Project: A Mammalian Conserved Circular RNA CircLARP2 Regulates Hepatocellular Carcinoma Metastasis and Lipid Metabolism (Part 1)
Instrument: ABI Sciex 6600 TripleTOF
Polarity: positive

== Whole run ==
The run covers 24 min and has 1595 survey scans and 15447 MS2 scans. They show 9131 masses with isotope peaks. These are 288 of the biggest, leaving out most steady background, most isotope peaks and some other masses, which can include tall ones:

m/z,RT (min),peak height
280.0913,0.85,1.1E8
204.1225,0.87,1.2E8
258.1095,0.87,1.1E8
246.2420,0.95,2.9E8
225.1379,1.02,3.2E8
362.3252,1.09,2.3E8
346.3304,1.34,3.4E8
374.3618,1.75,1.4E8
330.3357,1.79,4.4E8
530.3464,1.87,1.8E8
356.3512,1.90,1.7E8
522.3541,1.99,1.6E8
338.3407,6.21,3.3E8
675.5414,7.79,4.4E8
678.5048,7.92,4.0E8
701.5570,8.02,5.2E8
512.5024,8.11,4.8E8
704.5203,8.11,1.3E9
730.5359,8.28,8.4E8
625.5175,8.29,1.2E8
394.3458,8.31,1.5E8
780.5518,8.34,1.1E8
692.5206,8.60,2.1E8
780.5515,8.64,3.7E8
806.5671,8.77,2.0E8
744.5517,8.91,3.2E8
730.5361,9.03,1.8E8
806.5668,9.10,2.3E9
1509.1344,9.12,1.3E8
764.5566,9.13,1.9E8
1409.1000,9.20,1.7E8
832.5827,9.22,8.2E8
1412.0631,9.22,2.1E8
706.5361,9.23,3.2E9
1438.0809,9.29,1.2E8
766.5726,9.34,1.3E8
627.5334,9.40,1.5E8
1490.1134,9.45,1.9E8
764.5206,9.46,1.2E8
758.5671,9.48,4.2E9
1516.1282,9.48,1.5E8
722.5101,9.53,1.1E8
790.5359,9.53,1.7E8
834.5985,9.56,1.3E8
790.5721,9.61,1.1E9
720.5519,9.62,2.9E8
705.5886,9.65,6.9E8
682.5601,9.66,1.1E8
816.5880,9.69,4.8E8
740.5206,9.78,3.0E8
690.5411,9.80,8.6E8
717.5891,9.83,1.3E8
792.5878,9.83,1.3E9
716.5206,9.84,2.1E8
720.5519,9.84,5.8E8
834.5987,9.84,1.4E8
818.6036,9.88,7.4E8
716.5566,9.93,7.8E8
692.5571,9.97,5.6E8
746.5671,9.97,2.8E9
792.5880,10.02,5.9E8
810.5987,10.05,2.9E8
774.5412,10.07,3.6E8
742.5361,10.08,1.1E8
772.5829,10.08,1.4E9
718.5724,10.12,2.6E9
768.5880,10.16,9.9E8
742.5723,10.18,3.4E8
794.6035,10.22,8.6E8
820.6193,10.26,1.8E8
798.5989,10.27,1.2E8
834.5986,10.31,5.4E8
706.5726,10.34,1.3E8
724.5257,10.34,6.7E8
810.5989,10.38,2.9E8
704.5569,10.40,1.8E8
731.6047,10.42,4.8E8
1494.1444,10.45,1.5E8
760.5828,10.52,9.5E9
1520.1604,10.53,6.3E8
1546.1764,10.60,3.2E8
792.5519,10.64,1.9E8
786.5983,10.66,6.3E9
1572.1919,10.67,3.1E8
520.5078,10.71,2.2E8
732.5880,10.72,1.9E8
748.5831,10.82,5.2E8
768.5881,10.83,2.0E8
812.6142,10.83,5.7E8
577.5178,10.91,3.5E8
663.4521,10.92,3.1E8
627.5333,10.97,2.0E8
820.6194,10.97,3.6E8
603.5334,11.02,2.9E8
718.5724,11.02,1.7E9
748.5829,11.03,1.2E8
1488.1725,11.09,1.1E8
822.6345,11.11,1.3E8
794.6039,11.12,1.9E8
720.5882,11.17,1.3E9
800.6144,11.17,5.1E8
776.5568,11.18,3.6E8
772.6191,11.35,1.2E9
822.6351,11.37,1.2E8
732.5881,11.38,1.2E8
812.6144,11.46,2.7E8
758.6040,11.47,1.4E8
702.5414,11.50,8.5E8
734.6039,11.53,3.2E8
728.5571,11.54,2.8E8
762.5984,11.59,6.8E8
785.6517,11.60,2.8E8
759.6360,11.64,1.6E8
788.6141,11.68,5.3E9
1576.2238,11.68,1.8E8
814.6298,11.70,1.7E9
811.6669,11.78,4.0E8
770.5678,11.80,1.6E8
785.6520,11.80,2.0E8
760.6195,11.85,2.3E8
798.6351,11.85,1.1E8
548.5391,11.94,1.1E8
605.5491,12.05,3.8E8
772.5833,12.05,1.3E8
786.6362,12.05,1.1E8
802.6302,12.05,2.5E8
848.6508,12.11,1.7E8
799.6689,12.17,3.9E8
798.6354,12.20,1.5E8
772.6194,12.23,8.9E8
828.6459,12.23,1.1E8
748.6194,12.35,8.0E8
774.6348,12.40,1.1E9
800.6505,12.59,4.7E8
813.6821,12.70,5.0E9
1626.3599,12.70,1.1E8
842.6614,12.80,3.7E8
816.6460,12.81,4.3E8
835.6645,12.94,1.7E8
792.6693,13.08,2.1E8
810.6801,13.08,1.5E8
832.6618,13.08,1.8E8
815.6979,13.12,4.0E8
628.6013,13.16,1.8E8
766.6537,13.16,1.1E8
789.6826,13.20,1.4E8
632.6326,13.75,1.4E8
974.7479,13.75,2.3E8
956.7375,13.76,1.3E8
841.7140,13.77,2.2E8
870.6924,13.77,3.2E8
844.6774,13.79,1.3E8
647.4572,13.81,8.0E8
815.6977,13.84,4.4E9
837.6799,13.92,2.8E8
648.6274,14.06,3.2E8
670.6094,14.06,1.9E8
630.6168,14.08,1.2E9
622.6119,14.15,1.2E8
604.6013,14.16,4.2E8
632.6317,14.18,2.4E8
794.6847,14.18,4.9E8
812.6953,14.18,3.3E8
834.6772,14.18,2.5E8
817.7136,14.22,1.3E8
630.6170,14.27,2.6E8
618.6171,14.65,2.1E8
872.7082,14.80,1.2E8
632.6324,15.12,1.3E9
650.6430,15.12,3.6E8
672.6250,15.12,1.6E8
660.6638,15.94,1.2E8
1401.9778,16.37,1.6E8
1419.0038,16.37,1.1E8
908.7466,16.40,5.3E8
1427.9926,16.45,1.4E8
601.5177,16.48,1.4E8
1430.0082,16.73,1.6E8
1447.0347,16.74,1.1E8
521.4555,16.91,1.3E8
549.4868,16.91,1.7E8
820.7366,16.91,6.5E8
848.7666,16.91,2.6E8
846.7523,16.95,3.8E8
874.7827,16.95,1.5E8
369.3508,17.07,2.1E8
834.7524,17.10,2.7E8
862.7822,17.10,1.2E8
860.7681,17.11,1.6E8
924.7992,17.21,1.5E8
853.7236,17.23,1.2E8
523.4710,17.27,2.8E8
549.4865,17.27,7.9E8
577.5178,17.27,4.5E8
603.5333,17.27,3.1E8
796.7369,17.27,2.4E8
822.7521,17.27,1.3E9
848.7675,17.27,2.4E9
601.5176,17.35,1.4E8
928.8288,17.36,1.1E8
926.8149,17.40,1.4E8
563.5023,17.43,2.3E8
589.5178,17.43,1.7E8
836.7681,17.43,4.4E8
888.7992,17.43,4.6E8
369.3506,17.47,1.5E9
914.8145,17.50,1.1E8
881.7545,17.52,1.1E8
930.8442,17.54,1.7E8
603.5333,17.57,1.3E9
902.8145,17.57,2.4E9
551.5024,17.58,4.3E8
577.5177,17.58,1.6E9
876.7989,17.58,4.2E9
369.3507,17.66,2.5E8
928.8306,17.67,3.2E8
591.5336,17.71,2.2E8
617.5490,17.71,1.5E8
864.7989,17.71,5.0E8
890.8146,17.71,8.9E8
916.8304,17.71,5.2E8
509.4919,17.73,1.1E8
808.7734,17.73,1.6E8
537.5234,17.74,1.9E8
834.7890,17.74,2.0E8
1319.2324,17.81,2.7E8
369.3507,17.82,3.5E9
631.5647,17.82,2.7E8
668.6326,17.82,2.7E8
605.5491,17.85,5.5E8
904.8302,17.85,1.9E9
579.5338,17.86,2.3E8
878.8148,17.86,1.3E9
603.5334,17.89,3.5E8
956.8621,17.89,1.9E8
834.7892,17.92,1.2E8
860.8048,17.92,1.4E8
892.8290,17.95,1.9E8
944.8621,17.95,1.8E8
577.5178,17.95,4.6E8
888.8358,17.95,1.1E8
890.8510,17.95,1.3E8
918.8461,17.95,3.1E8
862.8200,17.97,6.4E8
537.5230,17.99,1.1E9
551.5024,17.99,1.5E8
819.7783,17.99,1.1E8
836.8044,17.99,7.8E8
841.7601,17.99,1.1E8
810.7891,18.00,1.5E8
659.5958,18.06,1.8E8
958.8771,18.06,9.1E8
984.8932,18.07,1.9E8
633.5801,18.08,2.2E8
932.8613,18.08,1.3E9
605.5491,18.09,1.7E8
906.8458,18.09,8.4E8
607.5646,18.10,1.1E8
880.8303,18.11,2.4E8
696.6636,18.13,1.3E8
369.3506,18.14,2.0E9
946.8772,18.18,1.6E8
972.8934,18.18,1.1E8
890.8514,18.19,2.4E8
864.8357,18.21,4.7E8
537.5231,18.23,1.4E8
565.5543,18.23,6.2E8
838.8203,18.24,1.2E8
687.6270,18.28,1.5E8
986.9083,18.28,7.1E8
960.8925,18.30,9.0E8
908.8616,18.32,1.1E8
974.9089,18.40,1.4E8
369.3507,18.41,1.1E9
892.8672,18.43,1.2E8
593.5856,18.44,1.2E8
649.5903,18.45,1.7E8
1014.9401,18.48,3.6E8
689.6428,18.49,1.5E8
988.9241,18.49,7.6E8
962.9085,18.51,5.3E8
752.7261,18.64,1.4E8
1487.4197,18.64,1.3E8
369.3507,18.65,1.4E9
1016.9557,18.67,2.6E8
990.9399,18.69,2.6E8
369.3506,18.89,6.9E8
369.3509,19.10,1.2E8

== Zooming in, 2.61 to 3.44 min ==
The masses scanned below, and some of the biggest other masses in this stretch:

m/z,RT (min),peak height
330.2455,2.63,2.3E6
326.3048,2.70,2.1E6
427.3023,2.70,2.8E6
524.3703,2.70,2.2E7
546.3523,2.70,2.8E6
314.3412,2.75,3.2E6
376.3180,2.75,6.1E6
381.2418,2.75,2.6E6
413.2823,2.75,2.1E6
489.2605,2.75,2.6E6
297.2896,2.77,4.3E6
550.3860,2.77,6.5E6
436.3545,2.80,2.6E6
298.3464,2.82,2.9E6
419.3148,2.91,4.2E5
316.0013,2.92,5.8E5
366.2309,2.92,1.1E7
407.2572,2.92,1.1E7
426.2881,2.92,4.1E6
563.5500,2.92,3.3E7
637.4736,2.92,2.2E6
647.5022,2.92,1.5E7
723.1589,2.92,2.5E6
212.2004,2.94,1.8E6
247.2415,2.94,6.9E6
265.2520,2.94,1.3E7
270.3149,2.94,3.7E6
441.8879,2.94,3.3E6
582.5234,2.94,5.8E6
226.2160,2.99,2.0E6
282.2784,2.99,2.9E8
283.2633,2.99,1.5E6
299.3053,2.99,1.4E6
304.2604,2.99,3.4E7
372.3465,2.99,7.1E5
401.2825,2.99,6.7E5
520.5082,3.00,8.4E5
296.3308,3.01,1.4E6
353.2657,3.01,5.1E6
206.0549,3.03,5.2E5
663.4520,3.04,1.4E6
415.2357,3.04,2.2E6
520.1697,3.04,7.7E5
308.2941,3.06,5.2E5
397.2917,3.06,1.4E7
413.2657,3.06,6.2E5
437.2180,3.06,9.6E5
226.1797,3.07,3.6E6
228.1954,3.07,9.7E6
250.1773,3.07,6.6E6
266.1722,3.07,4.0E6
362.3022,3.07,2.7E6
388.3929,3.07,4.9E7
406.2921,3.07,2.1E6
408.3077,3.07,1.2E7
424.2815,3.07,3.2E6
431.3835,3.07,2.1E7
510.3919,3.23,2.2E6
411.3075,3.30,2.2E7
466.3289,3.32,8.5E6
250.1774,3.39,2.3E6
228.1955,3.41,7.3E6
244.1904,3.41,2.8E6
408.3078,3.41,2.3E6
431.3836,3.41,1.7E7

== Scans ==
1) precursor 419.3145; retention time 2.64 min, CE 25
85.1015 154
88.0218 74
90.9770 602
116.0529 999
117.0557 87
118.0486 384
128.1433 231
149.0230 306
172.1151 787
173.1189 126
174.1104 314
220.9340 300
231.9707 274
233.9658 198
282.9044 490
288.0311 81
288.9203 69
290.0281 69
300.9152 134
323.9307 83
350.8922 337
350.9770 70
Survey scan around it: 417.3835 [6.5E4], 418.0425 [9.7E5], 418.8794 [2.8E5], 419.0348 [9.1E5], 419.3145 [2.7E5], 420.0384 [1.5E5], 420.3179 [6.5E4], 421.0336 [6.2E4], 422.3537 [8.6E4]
Fragments with one fitting formula: 149.0230 C8H5O3+, 128.1433 C8H18N+, 85.1015 C6H13+. The spectrum may be mixed.

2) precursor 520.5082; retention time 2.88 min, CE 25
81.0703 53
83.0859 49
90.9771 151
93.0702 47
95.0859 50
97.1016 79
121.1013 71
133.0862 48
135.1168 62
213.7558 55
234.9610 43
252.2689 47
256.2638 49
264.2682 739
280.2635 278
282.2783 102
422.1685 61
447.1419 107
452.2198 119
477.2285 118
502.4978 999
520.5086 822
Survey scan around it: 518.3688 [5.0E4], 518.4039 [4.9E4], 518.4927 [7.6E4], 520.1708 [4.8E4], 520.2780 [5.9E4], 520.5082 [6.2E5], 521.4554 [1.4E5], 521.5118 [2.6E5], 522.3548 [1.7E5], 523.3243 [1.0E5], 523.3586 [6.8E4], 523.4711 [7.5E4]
Cer 18:1;O2/16:0, C34H67NO3, [M+H-H2O]+; ceramide by its class-specific fragments.
Annotated peaks:
- 520.5086 = precursor
- 502.4978 = C34H64NO+ (loss of H2O)
- 280.2635 = C18H34NO+
- 264.2682 = C18H34N+
- 256.2638 = C16H34NO+
- 252.2689 = C17H34N+
- 135.1168 = C10H15+
- 121.1013 = C9H13+
- 97.1016 = C7H13+
- 95.0859 = C7H11+
- 93.0702 = C7H9+
- 83.0859 = C6H11+
- 81.0703 = C6H9+

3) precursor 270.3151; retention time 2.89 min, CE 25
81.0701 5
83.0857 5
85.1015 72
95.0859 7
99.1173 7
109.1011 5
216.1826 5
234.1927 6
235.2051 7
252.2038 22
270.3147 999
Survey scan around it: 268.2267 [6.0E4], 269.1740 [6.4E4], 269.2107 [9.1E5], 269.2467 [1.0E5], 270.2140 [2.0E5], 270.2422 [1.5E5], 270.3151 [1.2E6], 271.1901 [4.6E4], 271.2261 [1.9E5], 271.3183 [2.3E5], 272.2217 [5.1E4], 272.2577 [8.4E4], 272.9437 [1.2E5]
Composition C18H40N+; not identified further. Estimated probability 1.00.
Annotated peaks:
- 270.3147 = precursor
- 99.1173 = C7H15+
- 85.1015 = C6H13+
- 83.0857 = C6H11+

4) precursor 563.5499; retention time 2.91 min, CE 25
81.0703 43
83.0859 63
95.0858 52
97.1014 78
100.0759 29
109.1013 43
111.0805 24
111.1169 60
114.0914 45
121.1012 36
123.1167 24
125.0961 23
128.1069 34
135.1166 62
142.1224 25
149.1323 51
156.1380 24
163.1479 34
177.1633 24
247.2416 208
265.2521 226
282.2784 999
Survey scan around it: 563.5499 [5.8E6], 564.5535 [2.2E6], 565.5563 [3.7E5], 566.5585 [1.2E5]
Composition C36H71N2O2+; not identified further. Estimated probability 1.00.
Annotated peaks:
- 282.2784 = C18H36NO+
- 265.2521 = C18H33O+
- 247.2416 = C18H31+
- 149.1323 = C11H17+
- 135.1166 = C10H15+
- 114.0914 = C6H12NO+
- 111.1169 = C8H15+
- 109.1013 = C8H13+
- 97.1014 = C7H13+
- 95.0858 = C7H11+
- 83.0859 = C6H11+
- 81.0703 = C6H9+

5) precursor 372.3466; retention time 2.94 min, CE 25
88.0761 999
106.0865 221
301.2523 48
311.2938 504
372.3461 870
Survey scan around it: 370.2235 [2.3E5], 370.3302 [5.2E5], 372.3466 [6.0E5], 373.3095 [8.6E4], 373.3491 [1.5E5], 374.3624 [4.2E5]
C22H46NO3+; most likely C22H45NO3 as [M+H]+. No structure assigned. Estimated probability 0.99. Likely class: Fatty Acyls.
Structure candidates for C22H45NO3 [M+H]+, most likely first:
- N,N-bis(2-hydroxyethyl)octadecanamide, CCCCCCCCCCCCCCCCCC(=O)N(CCO)CCO (0.28)
- 2-(2-hydroxyethylamino)ethyl octadecanoate, CCCCCCCCCCCCCCCCCC(=O)OCCNCCO (0.24)
- something else (0.48)
Annotated peaks:
- 372.3461 = precursor
- 311.2938 = C20H39O2+ (loss of C2H7NO)
- 106.0865 = C4H12NO2+
- 88.0761 = C4H10NO+

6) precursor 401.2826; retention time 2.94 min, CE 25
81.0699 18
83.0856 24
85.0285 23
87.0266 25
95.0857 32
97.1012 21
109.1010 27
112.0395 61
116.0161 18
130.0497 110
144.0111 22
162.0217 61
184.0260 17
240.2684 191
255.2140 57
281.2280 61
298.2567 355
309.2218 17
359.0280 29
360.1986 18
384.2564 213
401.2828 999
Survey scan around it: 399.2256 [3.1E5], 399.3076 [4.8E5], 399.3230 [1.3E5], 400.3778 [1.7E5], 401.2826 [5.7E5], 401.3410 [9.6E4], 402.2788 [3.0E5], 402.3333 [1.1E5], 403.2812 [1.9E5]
C21H41N2O3S+; most likely C21H40N2O3S as [M+H]+. No structure assigned. Estimated probability 0.79.
Structure candidates for C21H40N2O3S [M+H]+, most likely first:
- CCCCCCCCCCCCCCCC1NC(C(=O)NCC(=O)O)CS1 (in silico) (0.21)
- something else (0.79)
Annotated peaks:
- 401.2828 = precursor
- 384.2564 = C21H38NO3S+ (loss of NH3)
- 309.2218 = C14H33N2O3S+ (loss of C7H8)
- 298.2567 = C18H36NS+
- 255.2140 = C16H31S+
- 240.2684 = C16H34N+
- 162.0217 = C5H8NO3S+
- 144.0111 = C5H6NO2S+
- 130.0497 = C5H8NO3+
- 116.0161 = C4H6NOS+
- 112.0395 = C5H6NO2+
- 109.1010 = C8H13+
- 97.1012 = C7H13+
- 95.0857 = C7H11+
- 87.0266 = C4H7S+
- 85.0285 = C4H5O2+
- 83.0856 = C6H11+
- 81.0699 = C6H9+

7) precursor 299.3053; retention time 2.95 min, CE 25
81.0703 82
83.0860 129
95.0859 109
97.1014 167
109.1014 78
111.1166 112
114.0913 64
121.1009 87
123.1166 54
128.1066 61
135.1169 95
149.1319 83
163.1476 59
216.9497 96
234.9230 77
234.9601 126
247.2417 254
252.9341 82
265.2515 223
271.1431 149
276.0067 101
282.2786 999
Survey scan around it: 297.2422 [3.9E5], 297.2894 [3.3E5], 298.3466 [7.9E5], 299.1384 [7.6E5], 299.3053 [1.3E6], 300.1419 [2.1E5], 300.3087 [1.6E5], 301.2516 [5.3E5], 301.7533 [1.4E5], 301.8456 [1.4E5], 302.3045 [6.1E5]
Composition C18H39N2O+; not identified further. Estimated probability 0.97.
Annotated peaks:
- 282.2786 = C18H36NO+ (loss of NH3)
- 163.1476 = C12H19+
- 149.1319 = C11H17+
- 135.1169 = C10H15+
- 128.1066 = C7H14NO+
- 123.1166 = C9H15+
- 121.1009 = C9H13+
- 114.0913 = C6H12NO+
- 111.1166 = C8H15+
- 109.1014 = C8H13+
- 97.1014 = C7H13+
- 95.0859 = C7H11+
- 83.0860 = C6H11+
- 81.0703 = C6H9+

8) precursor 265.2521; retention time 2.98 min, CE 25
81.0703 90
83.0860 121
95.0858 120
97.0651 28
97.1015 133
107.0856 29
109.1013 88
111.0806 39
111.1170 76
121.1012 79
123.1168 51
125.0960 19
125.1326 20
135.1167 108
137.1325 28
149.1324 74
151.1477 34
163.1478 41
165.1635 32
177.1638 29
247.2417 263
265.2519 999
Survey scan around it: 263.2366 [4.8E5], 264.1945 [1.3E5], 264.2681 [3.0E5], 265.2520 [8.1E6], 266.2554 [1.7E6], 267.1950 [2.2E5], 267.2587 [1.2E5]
Comes out with scan 4, whose fragments include this mass, so it may be a piece broken off in the ion source. From this scan alone: Composition C18H33O+; not identified further. May be an in-source fragment. Estimated probability 1.00.
Annotated peaks:
- 265.2519 = precursor
- 247.2417 = C18H31+ (loss of H2O)
- 177.1638 = C13H21+ (loss of C5H12O)
- 165.1635 = C12H21+
- 163.1478 = C12H19+
- 151.1477 = C11H19+
- 149.1324 = C11H17+
- 137.1325 = C10H17+
- 135.1167 = C10H15+
- 125.1326 = C9H17+
- 125.0960 = C8H13O+
- 123.1168 = C9H15+
- 121.1012 = C9H13+
- 111.1170 = C8H15+
- 111.0806 = C7H11O+
- 109.1013 = C8H13+
- 107.0856 = C8H11+
- 97.1015 = C7H13+
- 97.0651 = C6H9O+
- 95.0858 = C7H11+
- 83.0860 = C6H11+
- 81.0703 = C6H9+

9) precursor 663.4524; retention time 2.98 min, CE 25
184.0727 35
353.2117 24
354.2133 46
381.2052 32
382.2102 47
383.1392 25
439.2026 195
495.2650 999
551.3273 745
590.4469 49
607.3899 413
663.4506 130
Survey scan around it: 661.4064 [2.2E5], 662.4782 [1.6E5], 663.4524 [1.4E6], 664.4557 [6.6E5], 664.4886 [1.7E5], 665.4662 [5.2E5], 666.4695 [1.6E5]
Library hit: Tris(2,4-di-tert-butylphenyl)phosphate; C42H63O4P; [M+H]+; CC(C)(C)c1ccc(OP(=O)(Oc2ccc(C(C)(C)C)cc2C(C)(C)C)Oc2ccc(C(C)(C)C)cc2C(C)(C)C)c(C(C)(C)C)c1.
Annotated peaks:
- 663.4506 = precursor
- 607.3899 = C38H56O4P+ (loss of C4H8)
- 551.3273 = C34H48O4P+
- 495.2650 = C30H40O4P+
- 439.2026 = C26H32O4P+

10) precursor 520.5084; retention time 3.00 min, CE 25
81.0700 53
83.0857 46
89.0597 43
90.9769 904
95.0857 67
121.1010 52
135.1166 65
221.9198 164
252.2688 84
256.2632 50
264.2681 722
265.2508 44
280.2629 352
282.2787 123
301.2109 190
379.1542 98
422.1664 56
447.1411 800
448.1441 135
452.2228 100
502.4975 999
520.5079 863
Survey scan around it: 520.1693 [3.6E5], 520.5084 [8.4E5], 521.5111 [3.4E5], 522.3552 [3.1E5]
Cer 18:1;O2/16:0, C34H67NO3, [M+H-H2O]+; ceramide by its class-specific fragments.
Annotated peaks:
- 520.5079 = precursor
- 502.4975 = C34H64NO+ (loss of H2O)
- 282.2787 = C18H36NO+
- 280.2629 = C18H34NO+
- 264.2681 = C18H34N+
- 256.2632 = C16H34NO+
- 252.2688 = C17H34N+
- 135.1166 = C10H15+
- 121.1010 = C9H13+
- 95.0857 = C7H11+
- 83.0857 = C6H11+
- 81.0700 = C6H9+

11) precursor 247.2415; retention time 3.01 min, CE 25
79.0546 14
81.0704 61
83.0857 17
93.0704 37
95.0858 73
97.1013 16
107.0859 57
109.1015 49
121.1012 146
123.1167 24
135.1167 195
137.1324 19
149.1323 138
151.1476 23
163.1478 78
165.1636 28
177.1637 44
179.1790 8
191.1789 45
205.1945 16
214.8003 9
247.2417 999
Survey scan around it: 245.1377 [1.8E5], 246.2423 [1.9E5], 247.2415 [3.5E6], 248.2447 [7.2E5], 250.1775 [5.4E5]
Comes out with scan 4, which has this ion among its fragments, so it may be a piece broken off in the ion source. From this scan alone: Composition C18H31+; not identified further. May be an in-source fragment. Estimated probability 1.00.
Annotated peaks:
- 247.2417 = precursor
- 205.1945 = C15H25+ (loss of C3H6)
- 191.1789 = C14H23+ (loss of C4H8)
- 179.1790 = C13H23+ (loss of C5H8)
- 177.1637 = C13H21+ (loss of C5H10)
- 165.1636 = C12H21+ (loss of C6H10)
- 163.1478 = C12H19+ (loss of C6H12)
- 151.1476 = C11H19+ (loss of C7H12)
- 149.1323 = C11H17+ (loss of C7H14)
- 137.1324 = C10H17+
- 135.1167 = C10H15+
- 123.1167 = C9H15+
- 121.1012 = C9H13+
- 109.1015 = C8H13+
- 107.0859 = C8H11+
- 97.1013 = C7H13+
- 95.0858 = C7H11+
- 93.0704 = C7H9+
- 83.0857 = C6H11+
- 81.0704 = C6H9+
- 79.0546 = C6H7+

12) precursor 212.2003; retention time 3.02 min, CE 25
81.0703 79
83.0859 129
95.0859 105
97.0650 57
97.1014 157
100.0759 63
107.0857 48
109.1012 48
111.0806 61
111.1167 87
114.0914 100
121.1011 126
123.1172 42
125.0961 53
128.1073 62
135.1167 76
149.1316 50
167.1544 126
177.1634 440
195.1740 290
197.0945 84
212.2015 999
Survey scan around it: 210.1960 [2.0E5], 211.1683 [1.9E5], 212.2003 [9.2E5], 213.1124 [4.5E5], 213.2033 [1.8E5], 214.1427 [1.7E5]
Composition C13H26NO+; not identified further. Estimated probability 0.99.
Annotated peaks:
- 212.2015 = precursor
- 195.1740 = C13H23O+ (loss of NH3)
- 177.1634 = C13H21+ (loss of H2O + NH3)
- 149.1316 = C11H17+
- 135.1167 = C10H15+
- 128.1073 = C7H14NO+ (loss of C6H12)
- 125.0961 = C8H13O+ (loss of C5H13N)
- 123.1172 = C9H15+ (loss of C4H11NO)
- 114.0914 = C6H12NO+ (loss of C7H14)
- 111.1167 = C8H15+
- 111.0806 = C7H11O+
- 109.1012 = C8H13+
- 107.0857 = C8H11+
- 100.0759 = C5H10NO+
- 97.1014 = C7H13+
- 97.0650 = C6H9O+
- 95.0859 = C7H11+
- 83.0859 = C6H11+
- 81.0703 = C6H9+

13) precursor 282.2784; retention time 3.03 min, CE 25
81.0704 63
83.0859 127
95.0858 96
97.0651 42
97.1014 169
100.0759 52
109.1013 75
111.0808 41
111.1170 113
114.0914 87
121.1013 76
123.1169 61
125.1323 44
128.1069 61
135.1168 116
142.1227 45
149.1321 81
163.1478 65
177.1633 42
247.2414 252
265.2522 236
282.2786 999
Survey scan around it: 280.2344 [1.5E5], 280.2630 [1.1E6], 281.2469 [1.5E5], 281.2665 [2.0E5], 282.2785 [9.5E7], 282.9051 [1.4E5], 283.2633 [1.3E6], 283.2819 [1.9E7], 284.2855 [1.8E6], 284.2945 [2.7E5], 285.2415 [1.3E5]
Elutes with scan 7, and the two masses fit one molecule, C18H35NO, as [M+NH4]+ there and [M+H]+ here. That would make the ion C18H36NO+.
Annotated peaks:
- 282.2786 = precursor
- 265.2522 = C18H33O+ (loss of NH3)
- 247.2414 = C18H31+ (loss of H2O + NH3)
- 149.1321 = C11H17+
- 142.1227 = C8H16NO+
- 135.1168 = C10H15+
- 128.1069 = C7H14NO+
- 125.1323 = C9H17+
- 123.1169 = C9H15+
- 121.1013 = C9H13+
- 114.0914 = C6H12NO+
- 111.1170 = C8H15+
- 111.0808 = C7H11O+
- 109.1013 = C8H13+
- 100.0759 = C5H10NO+
- 97.1014 = C7H13+
- 97.0651 = C6H9O+
- 95.0858 = C7H11+
- 83.0859 = C6H11+
- 81.0704 = C6H9+

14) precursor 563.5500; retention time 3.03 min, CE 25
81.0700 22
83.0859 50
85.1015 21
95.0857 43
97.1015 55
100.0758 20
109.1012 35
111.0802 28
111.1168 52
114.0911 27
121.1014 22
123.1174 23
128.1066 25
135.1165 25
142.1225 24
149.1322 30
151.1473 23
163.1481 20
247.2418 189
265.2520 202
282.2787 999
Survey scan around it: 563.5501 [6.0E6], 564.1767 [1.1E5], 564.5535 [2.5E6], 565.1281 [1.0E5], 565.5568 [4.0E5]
Composition C36H71N2O2+; not identified further. Estimated probability 1.00.
Annotated peaks:
- 282.2787 = C18H36NO+
- 265.2520 = C18H33O+
- 247.2418 = C18H31+
- 111.1168 = C8H15+
- 97.1015 = C7H13+
- 95.0857 = C7H11+
- 83.0859 = C6H11+

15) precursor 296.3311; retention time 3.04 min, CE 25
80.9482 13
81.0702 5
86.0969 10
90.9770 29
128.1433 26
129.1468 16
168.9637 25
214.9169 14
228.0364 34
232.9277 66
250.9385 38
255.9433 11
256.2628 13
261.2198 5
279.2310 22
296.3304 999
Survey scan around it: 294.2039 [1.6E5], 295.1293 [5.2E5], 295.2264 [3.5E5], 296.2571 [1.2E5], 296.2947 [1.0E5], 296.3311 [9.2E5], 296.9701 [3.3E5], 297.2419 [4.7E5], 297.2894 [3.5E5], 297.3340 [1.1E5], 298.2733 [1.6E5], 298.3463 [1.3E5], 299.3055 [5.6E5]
Fragments with one fitting formula: 128.1433 C8H18N+, 86.0969 C5H12N+, 81.0702 C6H9+.

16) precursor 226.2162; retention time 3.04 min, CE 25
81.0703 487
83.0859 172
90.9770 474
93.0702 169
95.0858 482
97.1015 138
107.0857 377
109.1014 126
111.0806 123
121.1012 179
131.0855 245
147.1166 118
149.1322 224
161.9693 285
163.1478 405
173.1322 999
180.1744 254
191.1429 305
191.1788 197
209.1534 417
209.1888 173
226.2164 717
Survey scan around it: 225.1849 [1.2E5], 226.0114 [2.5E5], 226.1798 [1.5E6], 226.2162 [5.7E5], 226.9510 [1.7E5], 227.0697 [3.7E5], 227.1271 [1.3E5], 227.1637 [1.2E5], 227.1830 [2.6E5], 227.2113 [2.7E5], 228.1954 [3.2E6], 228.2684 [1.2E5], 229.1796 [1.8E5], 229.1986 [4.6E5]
Composition C14H28NO+; not identified further. Estimated probability 0.99. The spectrum may be mixed.
Annotated peaks:
- 226.2164 = precursor
- 191.1788 = C14H23+ (loss of H2O + NH3)
- 180.1744 = C12H22N+ (loss of C2H6O)
- 163.1478 = C12H19+
- 149.1322 = C11H17+
- 121.1012 = C9H13+
- 111.0806 = C7H11O+
- 109.1014 = C8H13+
- 107.0857 = C8H11+
- 97.1015 = C7H13+
- 95.0858 = C7H11+
- 93.0702 = C7H9+
- 83.0859 = C6H11+
- 81.0703 = C6H9+

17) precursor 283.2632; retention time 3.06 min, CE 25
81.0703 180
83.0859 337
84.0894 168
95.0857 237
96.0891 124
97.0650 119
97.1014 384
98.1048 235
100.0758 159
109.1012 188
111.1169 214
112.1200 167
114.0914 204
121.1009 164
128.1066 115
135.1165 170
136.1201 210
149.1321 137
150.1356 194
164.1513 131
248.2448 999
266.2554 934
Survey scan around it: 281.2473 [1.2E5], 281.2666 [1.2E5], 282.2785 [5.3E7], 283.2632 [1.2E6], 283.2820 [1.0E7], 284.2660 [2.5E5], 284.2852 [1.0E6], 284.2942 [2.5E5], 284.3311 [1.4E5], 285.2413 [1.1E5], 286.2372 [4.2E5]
C18H35O2+; most likely C18H34O2 as [M+H]+. No structure assigned. The spectrum may be mixed.

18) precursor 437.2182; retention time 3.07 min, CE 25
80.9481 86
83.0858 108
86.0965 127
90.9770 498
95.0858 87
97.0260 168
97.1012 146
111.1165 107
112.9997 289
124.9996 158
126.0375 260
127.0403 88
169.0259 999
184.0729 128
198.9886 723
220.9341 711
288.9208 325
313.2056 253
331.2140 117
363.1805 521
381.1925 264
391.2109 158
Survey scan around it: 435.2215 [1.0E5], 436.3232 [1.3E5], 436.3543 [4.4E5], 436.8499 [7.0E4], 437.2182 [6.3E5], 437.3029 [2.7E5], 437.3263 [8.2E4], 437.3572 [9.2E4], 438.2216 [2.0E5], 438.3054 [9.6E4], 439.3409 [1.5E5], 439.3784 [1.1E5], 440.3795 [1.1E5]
Fragments with one fitting formula: 111.1165 C8H15+, 97.1012 C7H13+, 95.0858 C7H11+, 86.0965 C5H12N+, 83.0858 C6H11+.

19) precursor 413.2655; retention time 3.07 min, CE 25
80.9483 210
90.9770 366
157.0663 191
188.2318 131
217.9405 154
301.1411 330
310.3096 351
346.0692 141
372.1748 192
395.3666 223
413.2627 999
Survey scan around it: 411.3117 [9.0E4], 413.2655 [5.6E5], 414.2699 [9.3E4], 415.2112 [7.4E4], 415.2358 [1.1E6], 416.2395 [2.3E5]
Tentative composition C21H42KO5+. Another ion of the same compound would help confirm this.

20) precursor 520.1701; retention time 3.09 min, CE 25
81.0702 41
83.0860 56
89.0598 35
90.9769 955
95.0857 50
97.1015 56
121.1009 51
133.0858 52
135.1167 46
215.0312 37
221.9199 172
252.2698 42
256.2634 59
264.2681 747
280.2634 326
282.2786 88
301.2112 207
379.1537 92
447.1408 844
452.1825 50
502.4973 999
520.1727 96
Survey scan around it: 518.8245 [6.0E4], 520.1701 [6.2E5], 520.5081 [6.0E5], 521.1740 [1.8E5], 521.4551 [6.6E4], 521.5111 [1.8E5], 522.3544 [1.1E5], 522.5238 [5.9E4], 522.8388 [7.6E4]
Fragments with one fitting formula: 133.0858 C6H13O3+, 121.1009 C9H13+, 97.1015 C7H13+, 95.0857 C7H11+, 83.0860 C6H11+.

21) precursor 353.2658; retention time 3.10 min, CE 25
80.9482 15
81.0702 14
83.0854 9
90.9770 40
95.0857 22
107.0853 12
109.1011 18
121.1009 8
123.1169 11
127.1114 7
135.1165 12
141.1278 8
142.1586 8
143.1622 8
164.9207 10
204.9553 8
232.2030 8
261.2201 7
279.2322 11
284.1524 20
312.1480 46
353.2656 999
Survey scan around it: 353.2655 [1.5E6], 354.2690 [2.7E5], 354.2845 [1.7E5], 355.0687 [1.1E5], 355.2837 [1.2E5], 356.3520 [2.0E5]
Tentative composition C19H38NaO4+. This spectrum alone may not be enough to confirm it.

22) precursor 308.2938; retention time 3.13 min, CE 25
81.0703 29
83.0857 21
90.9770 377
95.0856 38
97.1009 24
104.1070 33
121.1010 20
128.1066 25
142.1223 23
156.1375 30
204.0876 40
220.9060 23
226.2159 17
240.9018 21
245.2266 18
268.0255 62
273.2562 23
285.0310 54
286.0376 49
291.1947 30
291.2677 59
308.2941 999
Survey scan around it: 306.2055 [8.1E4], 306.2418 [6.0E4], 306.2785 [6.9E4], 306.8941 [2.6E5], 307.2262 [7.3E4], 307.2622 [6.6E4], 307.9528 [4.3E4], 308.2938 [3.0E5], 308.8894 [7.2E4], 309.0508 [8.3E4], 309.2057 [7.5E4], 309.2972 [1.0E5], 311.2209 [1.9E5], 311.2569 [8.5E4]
Tentative composition C20H38NO+.

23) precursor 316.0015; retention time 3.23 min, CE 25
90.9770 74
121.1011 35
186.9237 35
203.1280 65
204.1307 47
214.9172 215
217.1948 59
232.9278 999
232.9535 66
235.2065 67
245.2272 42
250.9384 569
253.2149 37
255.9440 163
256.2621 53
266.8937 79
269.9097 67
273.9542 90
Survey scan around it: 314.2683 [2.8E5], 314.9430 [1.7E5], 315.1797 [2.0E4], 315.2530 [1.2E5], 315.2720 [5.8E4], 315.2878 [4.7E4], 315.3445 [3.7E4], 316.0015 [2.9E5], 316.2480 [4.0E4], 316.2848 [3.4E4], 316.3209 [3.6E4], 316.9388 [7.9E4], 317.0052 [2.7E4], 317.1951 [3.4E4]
Likely inorganic or metal-containing ion. Estimated probability 0.80.

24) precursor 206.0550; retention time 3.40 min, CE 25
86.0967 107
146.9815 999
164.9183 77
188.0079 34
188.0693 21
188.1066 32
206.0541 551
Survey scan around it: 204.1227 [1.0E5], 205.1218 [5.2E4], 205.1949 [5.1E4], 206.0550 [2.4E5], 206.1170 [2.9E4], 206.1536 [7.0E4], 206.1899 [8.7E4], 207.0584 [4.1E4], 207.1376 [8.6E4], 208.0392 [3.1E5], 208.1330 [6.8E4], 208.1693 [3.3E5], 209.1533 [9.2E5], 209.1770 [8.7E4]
Neutral losses: C3H9N to 146.9815.

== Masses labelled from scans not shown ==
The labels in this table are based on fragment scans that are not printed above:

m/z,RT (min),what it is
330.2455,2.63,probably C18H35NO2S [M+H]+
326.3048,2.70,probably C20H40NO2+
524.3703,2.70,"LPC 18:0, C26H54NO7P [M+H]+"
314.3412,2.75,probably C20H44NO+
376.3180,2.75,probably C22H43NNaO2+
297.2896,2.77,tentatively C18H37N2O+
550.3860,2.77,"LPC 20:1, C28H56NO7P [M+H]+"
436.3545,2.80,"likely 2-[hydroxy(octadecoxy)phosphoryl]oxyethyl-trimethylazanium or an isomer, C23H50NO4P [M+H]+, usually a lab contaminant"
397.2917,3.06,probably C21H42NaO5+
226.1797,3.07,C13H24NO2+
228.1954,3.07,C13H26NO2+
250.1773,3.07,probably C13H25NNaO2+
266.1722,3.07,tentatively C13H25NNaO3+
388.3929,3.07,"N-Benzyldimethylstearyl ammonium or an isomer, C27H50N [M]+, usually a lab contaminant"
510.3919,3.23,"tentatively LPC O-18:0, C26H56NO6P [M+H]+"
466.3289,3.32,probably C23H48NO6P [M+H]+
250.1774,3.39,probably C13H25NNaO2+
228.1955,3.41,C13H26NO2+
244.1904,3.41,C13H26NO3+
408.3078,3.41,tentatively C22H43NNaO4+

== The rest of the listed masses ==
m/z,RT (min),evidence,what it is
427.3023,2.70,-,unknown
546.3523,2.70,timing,probably [M+Na]+ of the molecule that gives 524.3703 (LPC 18:0)
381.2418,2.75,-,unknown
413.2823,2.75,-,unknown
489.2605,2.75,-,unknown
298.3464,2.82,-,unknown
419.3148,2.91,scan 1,unknown
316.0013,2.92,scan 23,probably an inorganic or metal-containing ion
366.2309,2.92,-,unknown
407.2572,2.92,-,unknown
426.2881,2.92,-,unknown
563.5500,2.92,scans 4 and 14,C36H71N2O2+
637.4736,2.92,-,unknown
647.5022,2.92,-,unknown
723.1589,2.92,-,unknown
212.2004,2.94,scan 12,C13H26NO+
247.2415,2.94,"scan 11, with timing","C18H31+, probably an in-source fragment of the molecule that gives 563.5500 (C36H71N2O2+)"
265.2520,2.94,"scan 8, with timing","C18H33O+, probably an in-source fragment of the molecule that gives 563.5500 (C36H71N2O2+)"
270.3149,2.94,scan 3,C18H40N+
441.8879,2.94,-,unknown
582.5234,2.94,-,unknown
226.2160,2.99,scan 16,C14H28NO+ (the spectrum may be mixed)
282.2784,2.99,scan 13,"C18H36NO+, which with 304.2604 and 299.3053 fits [M+H]+ of C18H35NO"
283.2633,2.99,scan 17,probably C18H34O2 [M+H]+ (the spectrum may be mixed)
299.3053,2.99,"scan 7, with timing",probably [M+NH4]+ of the molecule that gives 282.2784 (C18H35NO)
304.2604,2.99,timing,probably [M+Na]+ of the molecule that gives 282.2784 (C18H35NO)
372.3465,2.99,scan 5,probably C22H45NO3 [M+H]+
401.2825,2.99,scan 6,probably C21H40N2O3S [M+H]+
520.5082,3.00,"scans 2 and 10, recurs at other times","Cer 18:1;O2/16:0, C34H67NO3 [M+H-H2O]+ (perhaps background, or a peak's tail)"
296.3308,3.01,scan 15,unknown
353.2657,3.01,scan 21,tentatively C19H38NaO4+
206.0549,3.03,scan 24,unknown
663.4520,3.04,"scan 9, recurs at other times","putatively Tris(2,4-di-tert-butylphenyl)phosphate, C42H63O4P [M+H]+, usually a lab contaminant (perhaps background, or a peak's tail)"
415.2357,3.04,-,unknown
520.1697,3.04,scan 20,unknown
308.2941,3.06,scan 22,tentatively C20H38NO+
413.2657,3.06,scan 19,tentatively C21H42KO5+
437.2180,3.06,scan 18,unknown
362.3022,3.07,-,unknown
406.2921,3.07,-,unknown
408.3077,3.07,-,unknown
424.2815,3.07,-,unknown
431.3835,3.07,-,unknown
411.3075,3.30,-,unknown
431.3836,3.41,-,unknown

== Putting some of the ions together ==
- At 2.70 min, 2 masses probably come from one molecule, LPC 18:0 (C26H54NO7P): 524.3703 [M+H]+ and 546.3523 [M+Na]+.
- At 2.99 min, 3 masses probably come from one molecule, C18H35NO: 282.2784 [M+H]+, 304.2604 [M+Na]+ and 299.3053 [M+NH4]+.